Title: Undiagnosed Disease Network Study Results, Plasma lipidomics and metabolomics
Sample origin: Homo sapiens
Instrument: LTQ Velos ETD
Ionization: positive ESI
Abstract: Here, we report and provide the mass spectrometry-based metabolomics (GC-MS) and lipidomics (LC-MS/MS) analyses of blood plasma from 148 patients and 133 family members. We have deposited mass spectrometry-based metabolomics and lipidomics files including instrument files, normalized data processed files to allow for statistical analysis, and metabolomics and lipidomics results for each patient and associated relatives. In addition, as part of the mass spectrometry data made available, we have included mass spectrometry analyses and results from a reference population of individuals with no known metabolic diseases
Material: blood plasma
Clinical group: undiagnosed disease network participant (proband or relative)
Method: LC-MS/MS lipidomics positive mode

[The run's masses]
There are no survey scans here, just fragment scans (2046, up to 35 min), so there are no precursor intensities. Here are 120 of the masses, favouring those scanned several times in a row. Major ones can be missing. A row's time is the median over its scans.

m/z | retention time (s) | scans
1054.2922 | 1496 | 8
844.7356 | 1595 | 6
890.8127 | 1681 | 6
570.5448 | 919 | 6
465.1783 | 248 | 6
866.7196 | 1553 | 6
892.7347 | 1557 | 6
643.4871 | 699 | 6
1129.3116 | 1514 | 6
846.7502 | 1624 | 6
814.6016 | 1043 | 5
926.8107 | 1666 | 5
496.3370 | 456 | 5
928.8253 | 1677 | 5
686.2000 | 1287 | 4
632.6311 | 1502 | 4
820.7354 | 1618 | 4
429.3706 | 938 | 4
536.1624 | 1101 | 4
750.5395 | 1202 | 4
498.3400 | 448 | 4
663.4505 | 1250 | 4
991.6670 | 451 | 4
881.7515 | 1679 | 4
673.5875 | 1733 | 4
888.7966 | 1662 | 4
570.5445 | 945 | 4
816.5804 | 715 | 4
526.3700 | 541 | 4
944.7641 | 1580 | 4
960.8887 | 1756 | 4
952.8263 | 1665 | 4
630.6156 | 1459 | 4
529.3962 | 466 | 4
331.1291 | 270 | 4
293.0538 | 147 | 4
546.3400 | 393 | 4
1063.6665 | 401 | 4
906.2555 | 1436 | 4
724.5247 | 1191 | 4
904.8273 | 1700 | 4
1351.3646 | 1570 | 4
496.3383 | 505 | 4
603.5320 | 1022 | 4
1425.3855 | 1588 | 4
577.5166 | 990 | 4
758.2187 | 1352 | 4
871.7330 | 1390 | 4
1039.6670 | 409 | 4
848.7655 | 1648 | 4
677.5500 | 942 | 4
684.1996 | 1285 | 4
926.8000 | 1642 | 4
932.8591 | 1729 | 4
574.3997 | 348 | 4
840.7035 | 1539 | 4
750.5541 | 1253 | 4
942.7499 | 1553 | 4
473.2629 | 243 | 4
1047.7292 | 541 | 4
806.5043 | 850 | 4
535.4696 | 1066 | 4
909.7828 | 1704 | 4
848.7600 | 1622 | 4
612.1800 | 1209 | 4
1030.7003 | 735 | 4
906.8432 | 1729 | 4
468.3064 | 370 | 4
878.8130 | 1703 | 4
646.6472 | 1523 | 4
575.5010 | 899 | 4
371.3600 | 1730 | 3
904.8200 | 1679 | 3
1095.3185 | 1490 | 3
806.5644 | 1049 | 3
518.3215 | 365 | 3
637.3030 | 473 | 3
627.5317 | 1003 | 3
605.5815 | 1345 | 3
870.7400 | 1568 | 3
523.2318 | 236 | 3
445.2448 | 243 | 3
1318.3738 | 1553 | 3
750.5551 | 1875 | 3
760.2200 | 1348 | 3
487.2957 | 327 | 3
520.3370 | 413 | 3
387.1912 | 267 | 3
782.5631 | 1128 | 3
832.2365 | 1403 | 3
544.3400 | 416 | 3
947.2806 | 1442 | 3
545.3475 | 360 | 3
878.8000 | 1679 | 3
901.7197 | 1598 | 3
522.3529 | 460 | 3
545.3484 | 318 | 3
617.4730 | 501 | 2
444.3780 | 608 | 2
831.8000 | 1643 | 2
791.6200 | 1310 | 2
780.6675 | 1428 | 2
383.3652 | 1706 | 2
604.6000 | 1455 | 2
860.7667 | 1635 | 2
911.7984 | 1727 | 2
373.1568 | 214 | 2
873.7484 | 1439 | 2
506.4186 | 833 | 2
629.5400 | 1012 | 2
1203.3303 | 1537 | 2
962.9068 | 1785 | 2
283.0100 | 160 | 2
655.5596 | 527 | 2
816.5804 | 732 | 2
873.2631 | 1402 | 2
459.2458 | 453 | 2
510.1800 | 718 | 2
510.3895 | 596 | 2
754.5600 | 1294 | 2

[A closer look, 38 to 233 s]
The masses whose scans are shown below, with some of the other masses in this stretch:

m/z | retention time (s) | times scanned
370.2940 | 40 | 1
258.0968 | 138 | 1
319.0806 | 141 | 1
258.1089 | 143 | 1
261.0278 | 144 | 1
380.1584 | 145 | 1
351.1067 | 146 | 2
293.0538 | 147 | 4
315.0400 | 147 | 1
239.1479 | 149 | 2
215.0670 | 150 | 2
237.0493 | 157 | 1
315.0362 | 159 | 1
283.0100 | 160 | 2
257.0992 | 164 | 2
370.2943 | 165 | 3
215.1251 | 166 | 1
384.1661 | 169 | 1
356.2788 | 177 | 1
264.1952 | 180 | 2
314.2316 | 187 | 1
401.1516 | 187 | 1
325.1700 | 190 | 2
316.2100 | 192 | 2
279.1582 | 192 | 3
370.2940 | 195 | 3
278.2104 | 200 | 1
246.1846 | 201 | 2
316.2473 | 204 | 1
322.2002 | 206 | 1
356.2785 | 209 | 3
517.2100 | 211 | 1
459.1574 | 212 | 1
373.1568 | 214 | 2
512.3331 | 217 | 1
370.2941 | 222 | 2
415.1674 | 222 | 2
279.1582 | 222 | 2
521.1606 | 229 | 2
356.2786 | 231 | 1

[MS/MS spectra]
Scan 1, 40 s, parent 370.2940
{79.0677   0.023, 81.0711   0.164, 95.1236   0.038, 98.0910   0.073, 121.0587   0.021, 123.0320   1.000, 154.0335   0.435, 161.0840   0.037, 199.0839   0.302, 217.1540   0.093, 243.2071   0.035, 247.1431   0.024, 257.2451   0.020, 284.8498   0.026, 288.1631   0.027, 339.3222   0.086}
Ion formula probably C21H40NO4+.
Peak formulas, by exact mass: 123.0320 = C6H5NO2+•

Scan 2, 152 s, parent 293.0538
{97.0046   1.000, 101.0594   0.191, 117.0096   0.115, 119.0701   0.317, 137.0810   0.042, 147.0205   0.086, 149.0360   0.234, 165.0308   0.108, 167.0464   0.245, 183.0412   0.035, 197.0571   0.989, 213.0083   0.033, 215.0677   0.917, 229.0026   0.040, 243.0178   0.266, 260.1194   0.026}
Likely inorganic or metal-containing ion. A better scan would help confirm this.

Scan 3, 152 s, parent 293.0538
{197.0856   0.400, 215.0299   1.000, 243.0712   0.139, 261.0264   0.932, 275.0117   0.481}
Likely inorganic or metal-containing ion. A better scan would help confirm this.

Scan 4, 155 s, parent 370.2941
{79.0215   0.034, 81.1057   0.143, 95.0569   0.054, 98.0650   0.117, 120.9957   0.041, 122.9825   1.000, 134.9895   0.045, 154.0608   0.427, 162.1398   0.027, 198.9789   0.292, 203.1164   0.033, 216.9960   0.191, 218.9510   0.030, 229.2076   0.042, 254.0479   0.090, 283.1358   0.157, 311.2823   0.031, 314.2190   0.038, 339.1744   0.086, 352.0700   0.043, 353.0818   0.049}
Ion formula probably C21H40NO4+. A better scan would help confirm this. Some main peaks are unassigned, so the spectrum may be mixed.

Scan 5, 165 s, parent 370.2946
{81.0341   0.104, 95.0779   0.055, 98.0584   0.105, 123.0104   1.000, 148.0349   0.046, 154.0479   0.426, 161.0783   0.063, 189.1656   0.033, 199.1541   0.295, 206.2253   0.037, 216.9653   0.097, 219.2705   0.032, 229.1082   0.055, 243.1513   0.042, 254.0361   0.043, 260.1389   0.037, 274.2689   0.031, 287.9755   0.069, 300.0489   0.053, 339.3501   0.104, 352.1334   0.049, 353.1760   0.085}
Ion formula probably C21H40NO4+. A better scan would help confirm this. Some main peaks are unassigned, so the spectrum may be mixed.

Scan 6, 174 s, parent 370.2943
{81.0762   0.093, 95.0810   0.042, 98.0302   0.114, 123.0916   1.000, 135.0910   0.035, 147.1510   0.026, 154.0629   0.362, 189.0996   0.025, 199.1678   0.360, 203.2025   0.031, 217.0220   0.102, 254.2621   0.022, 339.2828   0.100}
Ion formula probably C21H40NO4+. A better scan would help confirm this.

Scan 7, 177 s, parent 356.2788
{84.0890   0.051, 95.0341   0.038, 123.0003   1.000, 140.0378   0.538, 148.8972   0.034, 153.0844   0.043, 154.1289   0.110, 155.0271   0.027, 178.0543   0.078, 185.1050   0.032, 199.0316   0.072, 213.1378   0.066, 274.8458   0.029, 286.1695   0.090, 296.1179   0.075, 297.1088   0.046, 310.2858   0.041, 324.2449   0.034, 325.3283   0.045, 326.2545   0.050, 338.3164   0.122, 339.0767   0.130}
Ion formula probably C20H38NO4+. A better scan would help confirm this. Some main peaks are unassigned, so the spectrum may be mixed.

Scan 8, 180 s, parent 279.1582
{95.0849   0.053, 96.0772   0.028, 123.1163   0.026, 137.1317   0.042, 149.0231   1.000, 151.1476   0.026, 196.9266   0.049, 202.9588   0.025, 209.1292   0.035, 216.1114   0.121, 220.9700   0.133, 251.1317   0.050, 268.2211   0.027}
Ion C16H23O4+, likely [M+H]+ of C16H22O4; structure open.
Peak formulas, by exact mass: 149.0231 = C8H5O3+; 137.1317 = C10H17+; 95.0849 = C7H11+

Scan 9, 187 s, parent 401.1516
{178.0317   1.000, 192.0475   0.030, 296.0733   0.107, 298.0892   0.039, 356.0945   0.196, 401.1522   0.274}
Tentatively CC(=O)OC1C(=O)N(CCN(C)C)c2ccccc2SC1c1ccc(O)cc1 (C21H24N2O4S, [M+H]+). Likely class: Benzothiazepines.
Candidates for C21H24N2O4S [M+H]+, with the chance of each: CC(=O)OC1C(=O)N(CCN(C)C)c2ccccc2SC1c1ccc(O)cc1 (55%); N-Desmethyl Diltiazem, CNCCN1C(=O)C(OC(C)=O)C(c2ccc(OC)cc2)Sc2ccccc21 (13%); none of these (32%)
Peak formulas, by exact mass: 401.1522 = C21H25N2O4S+ precursor; 356.0945 = C19H18NO4S+ (loss of C2H7N); 296.0733 = C17H14NO2S+; 178.0317 = C9H8NOS+

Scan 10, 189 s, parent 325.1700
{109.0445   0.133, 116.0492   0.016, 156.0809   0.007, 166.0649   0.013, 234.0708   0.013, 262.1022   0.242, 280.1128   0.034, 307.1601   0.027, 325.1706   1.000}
[M+H]+ of Citalopram (C20H21FN2O); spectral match. CN(C)CCCC1(c2ccc(F)cc2)OCc2cc(C#N)ccc21.
Peak formulas, by exact mass: 325.1706 = C20H22FN2O+ precursor; 307.1601 = C20H20FN2+ (loss of H2O); 280.1128 = C18H15FNO+ (loss of C2H7N); 262.1022 = C18H13FN+; 116.0492 = C8H6N+; 109.0445 = C7H6F+ fluorobenzyl

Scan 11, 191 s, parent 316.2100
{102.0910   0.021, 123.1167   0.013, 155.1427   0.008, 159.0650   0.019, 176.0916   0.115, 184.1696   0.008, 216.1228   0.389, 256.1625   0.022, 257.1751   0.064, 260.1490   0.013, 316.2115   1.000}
Ion C16H30NO5+, likely [M+H]+ of C16H29NO5; structure open.
Candidates for C16H29NO5 [M+H]+, with the chance of each: COC(=O)CCC(=O)OCCN1C(C)(C)CC(O)CC1(C)C (37%); C=C(CC(=O)OC)OOCCN1C(C)(C)CC(O)CC1(C)C (17%); none of these (46%)
Peak formulas, by exact mass: 316.2115 = C16H30NO5+ precursor; 257.1751 = C14H25O4+ (loss of C2H5NO); 216.1228 = C10H18NO4+; 176.0916 = C7H14NO4+; 159.0650 = C7H11O4+; 102.0910 = C5H12NO+

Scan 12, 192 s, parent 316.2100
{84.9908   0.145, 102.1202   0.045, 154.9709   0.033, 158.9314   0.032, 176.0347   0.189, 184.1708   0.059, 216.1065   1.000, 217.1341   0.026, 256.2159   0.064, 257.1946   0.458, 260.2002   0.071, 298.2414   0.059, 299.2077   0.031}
Ion formula probably C16H30NO5+. A better scan would help confirm this. Some main peaks are unassigned, so the spectrum may be mixed.

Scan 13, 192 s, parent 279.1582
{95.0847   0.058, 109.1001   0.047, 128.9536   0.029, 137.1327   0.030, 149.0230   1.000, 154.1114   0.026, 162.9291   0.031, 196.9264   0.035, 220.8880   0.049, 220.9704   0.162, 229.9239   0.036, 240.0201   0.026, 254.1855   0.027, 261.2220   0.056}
Ion C16H23O4+, likely [M+H]+ of C16H22O4; structure open.
Peak formulas, by exact mass: 149.0230 = C8H5O3+; 109.1001 = C8H13+; 95.0847 = C7H11+

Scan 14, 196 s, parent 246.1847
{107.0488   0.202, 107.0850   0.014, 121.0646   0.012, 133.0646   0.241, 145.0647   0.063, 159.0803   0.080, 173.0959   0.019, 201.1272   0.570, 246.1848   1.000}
Composition C16H24NO+; not identified further.
Peak formulas, by exact mass: 246.1848 = C16H24NO+ precursor; 201.1272 = C14H17O+ (loss of C2H7N); 159.0803 = C11H11O+ (loss of C5H13N); 145.0647 = C10H9O+; 133.0646 = C9H9O+; 107.0488 = C7H7O+

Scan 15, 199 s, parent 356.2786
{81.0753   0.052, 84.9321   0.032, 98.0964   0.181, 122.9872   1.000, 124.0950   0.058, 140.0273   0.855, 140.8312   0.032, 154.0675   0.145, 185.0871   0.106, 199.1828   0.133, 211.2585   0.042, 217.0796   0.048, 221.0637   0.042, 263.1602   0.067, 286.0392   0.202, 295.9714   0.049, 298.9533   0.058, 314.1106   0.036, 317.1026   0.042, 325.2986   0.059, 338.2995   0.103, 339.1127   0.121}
Ion formula probably C20H38NO4+. A better scan would help confirm this. Some main peaks are unassigned, so the spectrum may be mixed.

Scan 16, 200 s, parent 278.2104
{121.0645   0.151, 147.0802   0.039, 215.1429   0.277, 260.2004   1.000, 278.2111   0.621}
Best structure, with high confidence: Venlafaxine, COc1ccc(C(CN(C)C)C2(O)CCCCC2)cc1 (C17H27NO2, [M+H]+).
Candidates for C17H27NO2 [M+H]+, with the chance of each: Venlafaxine, COc1ccc(C(CN(C)C)C2(O)CCCCC2)cc1 (91%); none of these (9%)
Peak formulas, by exact mass: 278.2111 = C17H28NO2+ precursor; 260.2004 = C17H26NO+ (loss of H2O); 215.1429 = C15H19O+; 121.0645 = C8H9O+

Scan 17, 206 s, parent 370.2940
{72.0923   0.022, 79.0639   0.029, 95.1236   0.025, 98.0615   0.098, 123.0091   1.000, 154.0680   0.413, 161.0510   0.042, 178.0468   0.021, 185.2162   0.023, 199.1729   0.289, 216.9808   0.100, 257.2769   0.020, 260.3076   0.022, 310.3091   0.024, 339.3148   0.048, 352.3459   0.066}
Ion formula probably C21H40NO4+. A better scan would help confirm this.

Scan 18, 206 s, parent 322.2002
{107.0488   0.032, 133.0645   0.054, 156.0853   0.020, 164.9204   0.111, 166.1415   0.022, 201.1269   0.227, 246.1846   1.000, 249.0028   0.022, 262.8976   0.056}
Composition C18H28NO4+; not identified further.
Peak formulas, by exact mass: 246.1846 = C16H24NO+ (loss of C2H4O3); 201.1269 = C14H17O+; 133.0645 = C9H9O+

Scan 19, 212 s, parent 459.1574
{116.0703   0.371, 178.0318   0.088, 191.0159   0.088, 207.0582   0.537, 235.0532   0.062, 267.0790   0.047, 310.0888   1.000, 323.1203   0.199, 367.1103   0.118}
Ion C23H27N2O6S+, likely [M+H]+ of C23H26N2O6S; structure open.
Candidates for C23H26N2O6S [M+H]+, with the chance of each: COC(=O)N(C)CCN1C(=O)C(OC(C)=O)C(c2ccc(OC)cc2)Sc2ccccc21 (in silico) (22%); none of these (78%)
Peak formulas, by exact mass: 367.1103 = C20H19N2O3S+ (loss of C3H8O3); 323.1203 = C19H19N2OS+; 310.0888 = C18H16NO2S+; 207.0582 = C10H11N2OS+; 191.0159 = C10H7O2S+; 178.0318 = C9H8NOS+; 116.0703 = C5H10NO2+

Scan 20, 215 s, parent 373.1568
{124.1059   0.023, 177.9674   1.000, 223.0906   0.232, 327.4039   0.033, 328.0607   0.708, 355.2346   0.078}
Composition C20H25N2O3S+; not identified further. A better scan would help confirm this. Some main peaks are unassigned, so the spectrum may be mixed.

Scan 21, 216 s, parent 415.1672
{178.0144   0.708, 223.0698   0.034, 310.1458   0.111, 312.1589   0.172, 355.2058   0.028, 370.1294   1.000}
Composition C22H27N2O4S+; not identified further. A better scan would help confirm this.

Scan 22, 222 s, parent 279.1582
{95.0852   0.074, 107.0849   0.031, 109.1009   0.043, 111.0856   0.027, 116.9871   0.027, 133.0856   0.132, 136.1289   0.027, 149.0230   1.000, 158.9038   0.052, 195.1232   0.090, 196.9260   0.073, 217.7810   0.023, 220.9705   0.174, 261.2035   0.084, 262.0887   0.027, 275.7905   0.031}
Ion C16H23O4+, likely [M+H]+ of C16H22O4; structure open. Likely class: Benzene and substituted derivatives.
Peak formulas, by exact mass: 149.0230 = C8H5O3+; 109.1009 = C8H13+; 95.0852 = C7H11+

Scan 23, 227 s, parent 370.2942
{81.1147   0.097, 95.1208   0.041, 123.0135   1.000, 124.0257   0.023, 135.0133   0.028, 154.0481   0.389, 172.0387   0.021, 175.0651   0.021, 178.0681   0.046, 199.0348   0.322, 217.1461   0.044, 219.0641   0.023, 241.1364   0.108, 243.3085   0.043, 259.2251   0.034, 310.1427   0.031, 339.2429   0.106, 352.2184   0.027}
Ion formula probably C21H40NO4+. A better scan would help confirm this. Some main peaks are unassigned, so the spectrum may be mixed.

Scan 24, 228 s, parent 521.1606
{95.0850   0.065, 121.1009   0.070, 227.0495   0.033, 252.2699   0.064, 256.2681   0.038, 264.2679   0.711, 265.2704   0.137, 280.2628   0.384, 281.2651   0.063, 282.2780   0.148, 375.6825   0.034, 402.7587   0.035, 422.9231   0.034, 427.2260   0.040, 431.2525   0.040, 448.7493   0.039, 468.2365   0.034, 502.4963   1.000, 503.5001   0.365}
Small ions: 121.1009 C9H13+, 95.0850 C7H11+.

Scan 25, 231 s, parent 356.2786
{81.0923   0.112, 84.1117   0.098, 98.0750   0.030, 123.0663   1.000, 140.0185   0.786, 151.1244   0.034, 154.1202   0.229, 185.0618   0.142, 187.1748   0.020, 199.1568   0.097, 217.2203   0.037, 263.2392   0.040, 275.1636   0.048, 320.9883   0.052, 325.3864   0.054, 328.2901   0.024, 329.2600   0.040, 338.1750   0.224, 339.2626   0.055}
Ion formula probably C20H38NO4+. A better scan would help confirm this.

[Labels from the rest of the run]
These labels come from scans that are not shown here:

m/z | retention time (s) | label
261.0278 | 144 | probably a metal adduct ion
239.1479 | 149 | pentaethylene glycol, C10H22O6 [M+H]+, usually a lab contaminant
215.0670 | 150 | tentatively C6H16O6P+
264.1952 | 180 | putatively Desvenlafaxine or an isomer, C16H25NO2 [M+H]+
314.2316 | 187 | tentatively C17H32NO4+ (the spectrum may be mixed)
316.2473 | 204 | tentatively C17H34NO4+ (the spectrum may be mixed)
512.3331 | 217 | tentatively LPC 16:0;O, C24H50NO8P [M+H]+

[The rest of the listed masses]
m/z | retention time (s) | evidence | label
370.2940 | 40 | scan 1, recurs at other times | tentatively C21H40NO4+ (perhaps background, or a peak's tail)
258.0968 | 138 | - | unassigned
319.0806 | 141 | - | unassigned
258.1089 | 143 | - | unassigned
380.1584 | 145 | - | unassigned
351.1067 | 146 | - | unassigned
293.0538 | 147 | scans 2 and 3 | probably an inorganic or metal-containing ion
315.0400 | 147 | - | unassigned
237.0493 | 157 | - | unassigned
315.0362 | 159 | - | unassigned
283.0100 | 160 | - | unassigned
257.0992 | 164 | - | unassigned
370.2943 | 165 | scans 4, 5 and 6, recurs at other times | tentatively C21H40NO4+ (the spectrum may be mixed) (perhaps background, or a peak's tail)
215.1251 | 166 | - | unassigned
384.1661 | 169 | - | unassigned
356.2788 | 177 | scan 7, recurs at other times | tentatively C20H38NO4+ (the spectrum may be mixed) (perhaps background, or a peak's tail)
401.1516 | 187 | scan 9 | tentatively CC(=O)OC1C(=O)N(CCN(C)C)c2ccccc2SC1c1ccc(O)cc1, C21H24N2O4S [M+H]+
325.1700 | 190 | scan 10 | putatively Citalopram, C20H21FN2O [M+H]+
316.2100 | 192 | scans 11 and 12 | probably C16H29NO5 [M+H]+
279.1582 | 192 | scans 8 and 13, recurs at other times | probably C16H22O4 [M+H]+ (perhaps background, or a peak's tail)
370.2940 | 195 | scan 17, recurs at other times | tentatively C21H40NO4+ (perhaps background, or a peak's tail)
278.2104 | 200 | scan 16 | Venlafaxine, C17H27NO2 [M+H]+
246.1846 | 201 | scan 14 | C16H24NO+
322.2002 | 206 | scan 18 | C18H28NO4+
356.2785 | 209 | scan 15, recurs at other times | tentatively C20H38NO4+ (the spectrum may be mixed) (perhaps background, or a peak's tail)
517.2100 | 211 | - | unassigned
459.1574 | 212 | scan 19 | probably C23H26N2O6S [M+H]+
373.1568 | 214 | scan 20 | probably C20H25N2O3S+ (the spectrum may be mixed)
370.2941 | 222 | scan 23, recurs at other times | tentatively C21H40NO4+ (the spectrum may be mixed) (perhaps background, or a peak's tail)
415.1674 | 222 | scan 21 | probably C22H27N2O4S+
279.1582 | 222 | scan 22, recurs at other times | probably C16H22O4 [M+H]+ (perhaps background, or a peak's tail)
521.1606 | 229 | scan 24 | unassigned
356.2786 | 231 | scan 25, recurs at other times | tentatively C20H38NO4+ (perhaps background, or a peak's tail)